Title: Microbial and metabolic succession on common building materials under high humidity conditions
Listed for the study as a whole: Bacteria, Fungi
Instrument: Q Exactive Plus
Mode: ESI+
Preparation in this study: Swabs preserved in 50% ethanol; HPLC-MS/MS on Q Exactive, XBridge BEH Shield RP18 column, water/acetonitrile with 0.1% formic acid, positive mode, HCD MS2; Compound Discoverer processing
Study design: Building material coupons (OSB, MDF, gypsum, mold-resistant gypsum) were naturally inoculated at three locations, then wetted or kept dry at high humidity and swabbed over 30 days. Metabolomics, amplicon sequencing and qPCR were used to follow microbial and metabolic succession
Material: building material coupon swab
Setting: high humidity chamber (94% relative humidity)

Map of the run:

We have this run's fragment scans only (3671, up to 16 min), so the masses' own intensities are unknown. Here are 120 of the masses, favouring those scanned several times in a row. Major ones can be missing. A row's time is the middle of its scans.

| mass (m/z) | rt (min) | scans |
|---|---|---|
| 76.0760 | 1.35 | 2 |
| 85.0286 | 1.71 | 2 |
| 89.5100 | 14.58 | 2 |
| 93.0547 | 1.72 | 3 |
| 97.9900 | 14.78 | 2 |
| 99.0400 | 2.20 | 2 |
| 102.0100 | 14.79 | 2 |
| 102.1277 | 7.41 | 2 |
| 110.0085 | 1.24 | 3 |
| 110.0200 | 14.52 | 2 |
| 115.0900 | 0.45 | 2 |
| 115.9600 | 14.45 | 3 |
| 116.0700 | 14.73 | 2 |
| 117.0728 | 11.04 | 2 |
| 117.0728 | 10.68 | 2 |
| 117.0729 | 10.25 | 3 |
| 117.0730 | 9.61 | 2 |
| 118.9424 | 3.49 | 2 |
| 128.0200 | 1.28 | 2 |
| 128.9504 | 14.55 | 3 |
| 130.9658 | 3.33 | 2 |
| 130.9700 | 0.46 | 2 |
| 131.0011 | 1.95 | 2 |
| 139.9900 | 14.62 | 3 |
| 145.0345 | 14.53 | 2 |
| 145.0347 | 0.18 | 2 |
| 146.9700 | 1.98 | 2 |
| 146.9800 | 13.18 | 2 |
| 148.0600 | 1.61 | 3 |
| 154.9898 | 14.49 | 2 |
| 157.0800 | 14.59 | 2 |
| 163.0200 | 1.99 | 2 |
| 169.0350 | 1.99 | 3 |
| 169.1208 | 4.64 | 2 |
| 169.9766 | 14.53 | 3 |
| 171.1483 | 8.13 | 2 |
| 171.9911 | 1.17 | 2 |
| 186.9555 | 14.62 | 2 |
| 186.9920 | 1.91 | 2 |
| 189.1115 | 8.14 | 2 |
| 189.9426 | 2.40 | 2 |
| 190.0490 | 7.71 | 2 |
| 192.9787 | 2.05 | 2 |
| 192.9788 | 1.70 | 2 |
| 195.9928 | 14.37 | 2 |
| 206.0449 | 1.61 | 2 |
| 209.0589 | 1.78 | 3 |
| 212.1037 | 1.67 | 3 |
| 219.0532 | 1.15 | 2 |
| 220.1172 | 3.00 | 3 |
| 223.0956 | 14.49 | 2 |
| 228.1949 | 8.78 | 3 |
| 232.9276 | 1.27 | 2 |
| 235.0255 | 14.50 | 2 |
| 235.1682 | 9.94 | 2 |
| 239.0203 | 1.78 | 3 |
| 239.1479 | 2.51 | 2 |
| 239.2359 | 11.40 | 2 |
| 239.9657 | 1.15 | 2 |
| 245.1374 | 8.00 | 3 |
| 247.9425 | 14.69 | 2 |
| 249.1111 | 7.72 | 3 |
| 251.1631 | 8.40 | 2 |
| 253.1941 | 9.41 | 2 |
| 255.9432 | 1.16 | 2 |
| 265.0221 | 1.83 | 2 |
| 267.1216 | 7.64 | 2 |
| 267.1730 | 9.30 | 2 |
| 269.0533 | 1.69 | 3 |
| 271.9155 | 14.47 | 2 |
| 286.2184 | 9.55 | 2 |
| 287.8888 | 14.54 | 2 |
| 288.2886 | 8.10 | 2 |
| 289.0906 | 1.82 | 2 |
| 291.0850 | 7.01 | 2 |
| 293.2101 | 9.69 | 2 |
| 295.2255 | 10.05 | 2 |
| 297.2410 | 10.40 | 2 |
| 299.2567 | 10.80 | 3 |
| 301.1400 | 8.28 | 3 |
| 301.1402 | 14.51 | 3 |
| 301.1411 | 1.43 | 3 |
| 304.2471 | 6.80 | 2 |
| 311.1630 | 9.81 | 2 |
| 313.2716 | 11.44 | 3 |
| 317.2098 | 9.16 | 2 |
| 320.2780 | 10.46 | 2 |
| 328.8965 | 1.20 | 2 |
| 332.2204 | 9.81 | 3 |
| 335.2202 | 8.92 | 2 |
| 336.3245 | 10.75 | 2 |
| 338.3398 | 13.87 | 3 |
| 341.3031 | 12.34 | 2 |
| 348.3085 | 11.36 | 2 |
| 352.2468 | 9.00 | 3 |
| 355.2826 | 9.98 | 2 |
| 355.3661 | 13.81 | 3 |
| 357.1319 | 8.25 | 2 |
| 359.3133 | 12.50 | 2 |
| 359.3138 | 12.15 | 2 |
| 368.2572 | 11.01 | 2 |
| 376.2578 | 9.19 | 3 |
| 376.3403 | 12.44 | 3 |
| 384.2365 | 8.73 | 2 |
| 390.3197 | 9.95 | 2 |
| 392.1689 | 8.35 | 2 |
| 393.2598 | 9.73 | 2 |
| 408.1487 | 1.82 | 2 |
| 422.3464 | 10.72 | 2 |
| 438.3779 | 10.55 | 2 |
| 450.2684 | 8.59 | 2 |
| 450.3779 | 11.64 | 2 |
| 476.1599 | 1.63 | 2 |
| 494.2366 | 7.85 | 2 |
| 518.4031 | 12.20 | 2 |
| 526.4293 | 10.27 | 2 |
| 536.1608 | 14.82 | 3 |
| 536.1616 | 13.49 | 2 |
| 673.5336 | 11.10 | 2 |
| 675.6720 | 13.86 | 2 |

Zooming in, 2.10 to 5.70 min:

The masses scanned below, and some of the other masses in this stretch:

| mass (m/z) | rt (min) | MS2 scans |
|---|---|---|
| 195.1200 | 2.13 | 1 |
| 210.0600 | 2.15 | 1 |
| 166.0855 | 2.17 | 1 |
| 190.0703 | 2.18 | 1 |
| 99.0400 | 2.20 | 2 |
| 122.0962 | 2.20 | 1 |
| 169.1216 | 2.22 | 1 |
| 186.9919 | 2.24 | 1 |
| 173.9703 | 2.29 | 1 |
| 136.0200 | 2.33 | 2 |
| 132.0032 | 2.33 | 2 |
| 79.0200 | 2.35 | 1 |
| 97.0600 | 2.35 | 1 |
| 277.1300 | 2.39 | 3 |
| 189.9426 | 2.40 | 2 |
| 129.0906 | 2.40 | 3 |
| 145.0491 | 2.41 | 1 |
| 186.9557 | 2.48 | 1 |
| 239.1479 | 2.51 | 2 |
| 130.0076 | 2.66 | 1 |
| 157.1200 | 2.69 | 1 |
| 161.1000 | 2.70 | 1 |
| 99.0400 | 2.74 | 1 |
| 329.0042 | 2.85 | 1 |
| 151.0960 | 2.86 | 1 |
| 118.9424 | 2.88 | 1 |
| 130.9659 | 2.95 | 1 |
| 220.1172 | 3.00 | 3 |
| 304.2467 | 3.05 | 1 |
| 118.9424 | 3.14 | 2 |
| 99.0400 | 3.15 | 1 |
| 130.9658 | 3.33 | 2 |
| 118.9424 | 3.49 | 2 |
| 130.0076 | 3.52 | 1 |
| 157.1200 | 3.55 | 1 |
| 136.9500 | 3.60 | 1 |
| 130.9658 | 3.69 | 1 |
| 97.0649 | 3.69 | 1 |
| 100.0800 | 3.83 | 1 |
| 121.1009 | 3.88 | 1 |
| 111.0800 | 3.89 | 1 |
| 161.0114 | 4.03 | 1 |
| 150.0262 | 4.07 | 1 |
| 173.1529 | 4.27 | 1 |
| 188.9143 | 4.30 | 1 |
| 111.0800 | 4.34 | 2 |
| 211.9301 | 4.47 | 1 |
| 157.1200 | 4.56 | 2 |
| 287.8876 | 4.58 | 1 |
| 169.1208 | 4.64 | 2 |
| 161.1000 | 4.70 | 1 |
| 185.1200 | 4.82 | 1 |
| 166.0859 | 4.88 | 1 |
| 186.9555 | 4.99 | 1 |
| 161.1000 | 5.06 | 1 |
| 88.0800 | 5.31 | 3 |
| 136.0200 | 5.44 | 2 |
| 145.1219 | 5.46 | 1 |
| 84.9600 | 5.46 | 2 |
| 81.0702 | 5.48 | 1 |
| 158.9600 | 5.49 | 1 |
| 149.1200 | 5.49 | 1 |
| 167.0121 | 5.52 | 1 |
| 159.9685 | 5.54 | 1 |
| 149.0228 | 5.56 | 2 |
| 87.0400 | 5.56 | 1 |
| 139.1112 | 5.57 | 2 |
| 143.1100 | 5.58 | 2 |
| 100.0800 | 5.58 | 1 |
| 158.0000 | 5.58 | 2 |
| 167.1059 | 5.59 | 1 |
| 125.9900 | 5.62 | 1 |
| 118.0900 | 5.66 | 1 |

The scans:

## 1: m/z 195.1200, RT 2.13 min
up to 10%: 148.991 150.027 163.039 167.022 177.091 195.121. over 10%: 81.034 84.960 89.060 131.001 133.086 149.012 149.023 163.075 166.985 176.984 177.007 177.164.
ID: Unassigned.

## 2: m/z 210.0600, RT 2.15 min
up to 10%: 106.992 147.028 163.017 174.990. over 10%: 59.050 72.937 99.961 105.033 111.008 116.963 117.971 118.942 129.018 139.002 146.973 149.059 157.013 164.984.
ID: Assigned product ions: 157.013 C6H5O5+, 147.028 C5H7O5+, 129.018 C5H5O4+, 111.008 C5H3O3+, 59.050 C3H7O+. C6H12NO7+; most likely C6H8O7 as [M+NH4]+. No structure assigned. Much of the strong signal is not assigned to this ion.

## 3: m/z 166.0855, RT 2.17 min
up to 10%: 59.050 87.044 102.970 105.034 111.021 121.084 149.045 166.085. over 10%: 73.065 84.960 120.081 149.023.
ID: Assigned product ions: 120.081 C8H10N+, 73.065 C4H9O+. [M+H]+ of C9H11NO2, probably Phenylalanine, NC(Cc1ccccc1)C(=O)O. Confidence 0.86.
Possible structures for C9H11NO2 [M+H]+ (probability):
Phenylalanine, NC(Cc1ccccc1)C(=O)O: 86%
something else: 14%

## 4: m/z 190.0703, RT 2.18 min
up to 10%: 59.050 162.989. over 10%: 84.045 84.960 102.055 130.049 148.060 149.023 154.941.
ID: Fragments: 148.060 C5H10NO4+, 130.049 C5H8NO3+, 102.055 C4H8NO2+, 84.045 C4H6NO+. [M+H]+ of C7H11NO5; best candidate, uncertain: N-acetyl-dl-glutamic acid, CC(=O)NC(CCC(=O)O)C(=O)O. Confidence 0.55. Likely class: Carboxylic acids and derivatives.
Possible structures for C7H11NO5 [M+H]+ (probability):
N-acetyl-dl-glutamic acid, CC(=O)NC(CCC(=O)O)C(=O)O: 55%
something else: 45%

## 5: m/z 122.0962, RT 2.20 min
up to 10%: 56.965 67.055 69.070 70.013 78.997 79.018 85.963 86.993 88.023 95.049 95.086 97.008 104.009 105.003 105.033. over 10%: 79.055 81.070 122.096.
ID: Fragment formulas: 95.086 C7H11+, 81.070 C6H9+, 79.055 C6H7+, 67.055 C5H7+. The ion is C8H12N+.

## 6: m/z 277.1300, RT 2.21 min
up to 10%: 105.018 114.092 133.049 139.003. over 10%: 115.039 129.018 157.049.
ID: Small ions: 115.039 C5H7O3+, 114.092 C6H12NO+, 105.018 C3H5O4+.

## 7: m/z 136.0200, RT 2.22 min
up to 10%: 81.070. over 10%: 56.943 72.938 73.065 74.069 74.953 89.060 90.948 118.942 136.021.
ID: Unassigned.

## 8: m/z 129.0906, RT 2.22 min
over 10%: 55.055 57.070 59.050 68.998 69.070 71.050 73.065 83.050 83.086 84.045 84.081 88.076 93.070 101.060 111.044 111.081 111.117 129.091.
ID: Precursor loses H2O to 111.081, CH2O2 to 83.086, C2H6O to 83.050, C2H4O2 to 69.070. Small ions: 84.045 C4H6NO+, 83.086 C6H11+, 71.050 C4H7O+, 69.070 C5H9+, 55.055 C4H7+.

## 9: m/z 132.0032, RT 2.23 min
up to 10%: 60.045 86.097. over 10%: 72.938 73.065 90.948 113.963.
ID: Unknown.

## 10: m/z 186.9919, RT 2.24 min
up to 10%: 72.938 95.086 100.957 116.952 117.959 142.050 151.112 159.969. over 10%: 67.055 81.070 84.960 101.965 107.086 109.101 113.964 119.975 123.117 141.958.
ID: Reads as inorganic or metal-containing ion. Confidence 0.80.

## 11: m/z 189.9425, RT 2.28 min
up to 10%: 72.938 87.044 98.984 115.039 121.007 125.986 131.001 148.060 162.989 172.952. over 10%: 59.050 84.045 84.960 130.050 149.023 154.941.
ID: Unassigned.

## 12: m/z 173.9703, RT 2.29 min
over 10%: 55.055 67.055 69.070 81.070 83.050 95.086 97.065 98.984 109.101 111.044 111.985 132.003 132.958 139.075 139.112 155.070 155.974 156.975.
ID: No confident match or formula.

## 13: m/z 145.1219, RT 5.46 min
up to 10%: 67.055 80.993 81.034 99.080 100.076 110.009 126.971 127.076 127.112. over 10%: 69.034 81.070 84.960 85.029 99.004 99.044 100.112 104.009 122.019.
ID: Assigned product ions: 81.070 C6H9+, 69.034 C4H5O+. C8H17O2+; most likely C8H16O2 as [M+H]+. No structure assigned. Much of the strong signal is not assigned to this ion.

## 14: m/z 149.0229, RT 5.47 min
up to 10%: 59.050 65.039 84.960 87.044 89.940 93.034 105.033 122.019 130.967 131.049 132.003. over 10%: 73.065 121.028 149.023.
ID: The ion is C8H5O3+. A better scan would help confirm this.

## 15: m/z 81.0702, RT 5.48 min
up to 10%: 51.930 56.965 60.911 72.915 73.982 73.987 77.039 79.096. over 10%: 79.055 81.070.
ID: The ion is C6H9+. A better scan would help confirm this.

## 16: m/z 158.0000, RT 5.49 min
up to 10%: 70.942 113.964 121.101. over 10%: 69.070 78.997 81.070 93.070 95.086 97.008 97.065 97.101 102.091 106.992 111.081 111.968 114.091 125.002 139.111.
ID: No confident match or formula.

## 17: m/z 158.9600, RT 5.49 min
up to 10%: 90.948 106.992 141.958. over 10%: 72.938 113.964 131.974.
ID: Reads as inorganic or metal-containing ion. Confidence 0.80.

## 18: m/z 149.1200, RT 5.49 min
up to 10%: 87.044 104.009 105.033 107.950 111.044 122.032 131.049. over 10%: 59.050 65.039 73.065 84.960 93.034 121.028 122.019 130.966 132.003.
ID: Not annotated.

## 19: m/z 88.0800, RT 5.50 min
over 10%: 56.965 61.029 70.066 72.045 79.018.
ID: No confident match or formula.

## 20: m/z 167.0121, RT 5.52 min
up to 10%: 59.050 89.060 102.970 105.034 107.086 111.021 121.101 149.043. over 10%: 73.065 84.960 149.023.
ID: Small ions: 59.050 C3H7O+.

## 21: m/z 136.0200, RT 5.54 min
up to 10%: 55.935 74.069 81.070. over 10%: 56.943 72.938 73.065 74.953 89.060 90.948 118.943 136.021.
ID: Unassigned.

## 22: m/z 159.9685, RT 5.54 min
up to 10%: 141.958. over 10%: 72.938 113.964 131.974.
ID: Reads as inorganic or metal-containing ion. Confidence 0.80.

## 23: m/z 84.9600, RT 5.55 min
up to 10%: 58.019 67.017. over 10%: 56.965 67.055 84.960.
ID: Precursor loses CO to 56.965.

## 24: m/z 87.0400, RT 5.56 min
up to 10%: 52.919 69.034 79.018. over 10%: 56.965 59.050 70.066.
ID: Unassigned.

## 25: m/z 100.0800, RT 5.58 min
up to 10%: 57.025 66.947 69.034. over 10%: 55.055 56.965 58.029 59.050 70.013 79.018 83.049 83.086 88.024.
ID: No confident match or formula.

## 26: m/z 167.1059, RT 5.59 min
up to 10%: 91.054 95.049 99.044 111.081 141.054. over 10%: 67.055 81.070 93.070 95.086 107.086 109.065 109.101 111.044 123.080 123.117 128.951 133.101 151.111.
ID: Fragment formulas: 123.117 C9H15+, 109.101 C8H13+, 107.086 C8H11+, 81.070 C6H9+. C10H15O2+; most likely C10H14O2 as [M+H]+. No structure assigned. Confidence 0.76.
Possible structures for C10H14O2 [M+H]+ (probability):
Nepetalactone, CC1=COC(=O)C2C(C)CCC12: 7%
Wine lactone, CC1=CC2OC(=O)C(C)C2CC1: 4%
something else: 89%

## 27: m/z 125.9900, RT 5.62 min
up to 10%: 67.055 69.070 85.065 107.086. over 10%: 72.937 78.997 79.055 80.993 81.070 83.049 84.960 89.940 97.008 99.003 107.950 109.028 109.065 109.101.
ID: Unknown.

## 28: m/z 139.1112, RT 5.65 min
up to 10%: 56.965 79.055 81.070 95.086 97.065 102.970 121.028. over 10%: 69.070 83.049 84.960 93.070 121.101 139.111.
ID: The ion is C9H15O+.

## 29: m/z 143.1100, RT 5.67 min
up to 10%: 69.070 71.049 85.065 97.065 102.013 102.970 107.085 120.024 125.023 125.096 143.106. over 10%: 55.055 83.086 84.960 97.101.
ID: No annotation.

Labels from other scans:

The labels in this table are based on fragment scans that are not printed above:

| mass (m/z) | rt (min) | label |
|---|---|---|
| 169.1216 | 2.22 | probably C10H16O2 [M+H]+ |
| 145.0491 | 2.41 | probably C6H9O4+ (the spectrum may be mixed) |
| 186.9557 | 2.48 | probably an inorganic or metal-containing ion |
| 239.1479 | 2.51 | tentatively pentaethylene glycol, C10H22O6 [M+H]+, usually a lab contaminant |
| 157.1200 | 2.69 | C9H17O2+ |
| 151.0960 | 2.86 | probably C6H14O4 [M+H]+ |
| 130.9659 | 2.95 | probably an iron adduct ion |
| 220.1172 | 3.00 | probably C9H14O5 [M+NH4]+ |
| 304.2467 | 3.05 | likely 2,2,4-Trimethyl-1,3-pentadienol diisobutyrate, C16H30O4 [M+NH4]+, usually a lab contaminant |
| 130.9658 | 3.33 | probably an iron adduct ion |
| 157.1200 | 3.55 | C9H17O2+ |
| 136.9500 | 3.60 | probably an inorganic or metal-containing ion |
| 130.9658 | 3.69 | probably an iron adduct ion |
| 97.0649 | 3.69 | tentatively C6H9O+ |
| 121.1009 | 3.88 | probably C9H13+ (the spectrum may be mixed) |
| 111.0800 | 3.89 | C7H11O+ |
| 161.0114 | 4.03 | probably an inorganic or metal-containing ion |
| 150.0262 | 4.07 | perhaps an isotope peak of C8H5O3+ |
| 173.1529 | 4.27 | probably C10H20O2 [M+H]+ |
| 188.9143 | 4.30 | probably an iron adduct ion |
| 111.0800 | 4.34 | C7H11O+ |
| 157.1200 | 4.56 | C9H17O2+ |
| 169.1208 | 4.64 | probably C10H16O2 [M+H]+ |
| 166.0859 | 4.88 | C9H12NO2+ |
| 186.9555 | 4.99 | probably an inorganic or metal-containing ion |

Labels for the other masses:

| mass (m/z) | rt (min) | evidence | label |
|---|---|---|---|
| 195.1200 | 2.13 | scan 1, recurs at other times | unknown (perhaps background, or a peak's tail) |
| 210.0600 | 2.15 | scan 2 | probably C6H8O7 [M+NH4]+ (the spectrum may be mixed) |
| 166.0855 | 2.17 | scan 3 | likely Phenylalanine, C9H11NO2 [M+H]+ |
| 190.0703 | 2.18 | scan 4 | tentatively N-acetyl-dl-glutamic acid, C7H11NO5 [M+H]+ |
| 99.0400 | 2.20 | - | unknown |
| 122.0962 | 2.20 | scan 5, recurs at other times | probably C8H12N+ (perhaps background, or a peak's tail) |
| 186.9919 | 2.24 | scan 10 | probably an inorganic or metal-containing ion |
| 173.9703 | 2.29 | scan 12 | unknown |
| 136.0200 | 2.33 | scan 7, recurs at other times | unknown (perhaps background, or a peak's tail) |
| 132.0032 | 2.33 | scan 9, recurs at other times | unknown (perhaps background, or a peak's tail) |
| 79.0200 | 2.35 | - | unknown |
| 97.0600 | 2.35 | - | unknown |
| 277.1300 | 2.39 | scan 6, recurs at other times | unknown (perhaps background, or a peak's tail) |
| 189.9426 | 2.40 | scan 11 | unknown |
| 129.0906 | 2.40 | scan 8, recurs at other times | unknown (perhaps background, or a peak's tail) |
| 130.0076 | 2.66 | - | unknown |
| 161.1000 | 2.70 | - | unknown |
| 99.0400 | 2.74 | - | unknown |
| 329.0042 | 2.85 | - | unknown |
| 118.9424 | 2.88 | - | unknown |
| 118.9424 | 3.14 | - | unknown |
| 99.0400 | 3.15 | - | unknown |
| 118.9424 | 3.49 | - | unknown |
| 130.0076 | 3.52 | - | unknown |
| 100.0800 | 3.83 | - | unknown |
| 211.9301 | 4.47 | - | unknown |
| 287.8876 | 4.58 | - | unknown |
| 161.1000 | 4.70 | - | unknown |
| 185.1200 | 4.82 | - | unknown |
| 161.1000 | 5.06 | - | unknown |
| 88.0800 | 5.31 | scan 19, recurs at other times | unknown (perhaps background, or a peak's tail) |
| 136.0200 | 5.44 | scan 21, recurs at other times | unknown (perhaps background, or a peak's tail) |
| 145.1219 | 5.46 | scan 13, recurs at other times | probably C8H16O2 [M+H]+ (the spectrum may be mixed) (perhaps background, or a peak's tail) |
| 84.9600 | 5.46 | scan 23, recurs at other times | unknown (perhaps background, or a peak's tail) |
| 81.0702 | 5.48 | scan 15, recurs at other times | probably C6H9+ (perhaps background, or a peak's tail) |
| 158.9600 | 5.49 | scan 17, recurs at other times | probably an inorganic or metal-containing ion (perhaps background, or a peak's tail) |
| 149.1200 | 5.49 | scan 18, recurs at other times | unknown (perhaps background, or a peak's tail) |
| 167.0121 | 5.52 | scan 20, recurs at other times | unknown (perhaps background, or a peak's tail) |
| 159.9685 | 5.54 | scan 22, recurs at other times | probably an inorganic or metal-containing ion (perhaps background, or a peak's tail) |
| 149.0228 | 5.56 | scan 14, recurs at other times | probably C8H5O3+ (perhaps background, or a peak's tail) |
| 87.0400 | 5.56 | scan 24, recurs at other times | unknown (perhaps background, or a peak's tail) |
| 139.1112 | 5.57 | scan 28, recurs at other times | probably C9H15O+ (perhaps background, or a peak's tail) |
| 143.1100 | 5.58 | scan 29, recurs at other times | unknown (perhaps background, or a peak's tail) |
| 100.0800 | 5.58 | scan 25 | unknown |
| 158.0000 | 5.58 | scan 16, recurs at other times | unknown (perhaps background, or a peak's tail) |
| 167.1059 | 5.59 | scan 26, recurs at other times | probably C10H14O2 [M+H]+ (perhaps background, or a peak's tail) |
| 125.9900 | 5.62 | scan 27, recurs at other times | unknown (perhaps background, or a peak's tail) |
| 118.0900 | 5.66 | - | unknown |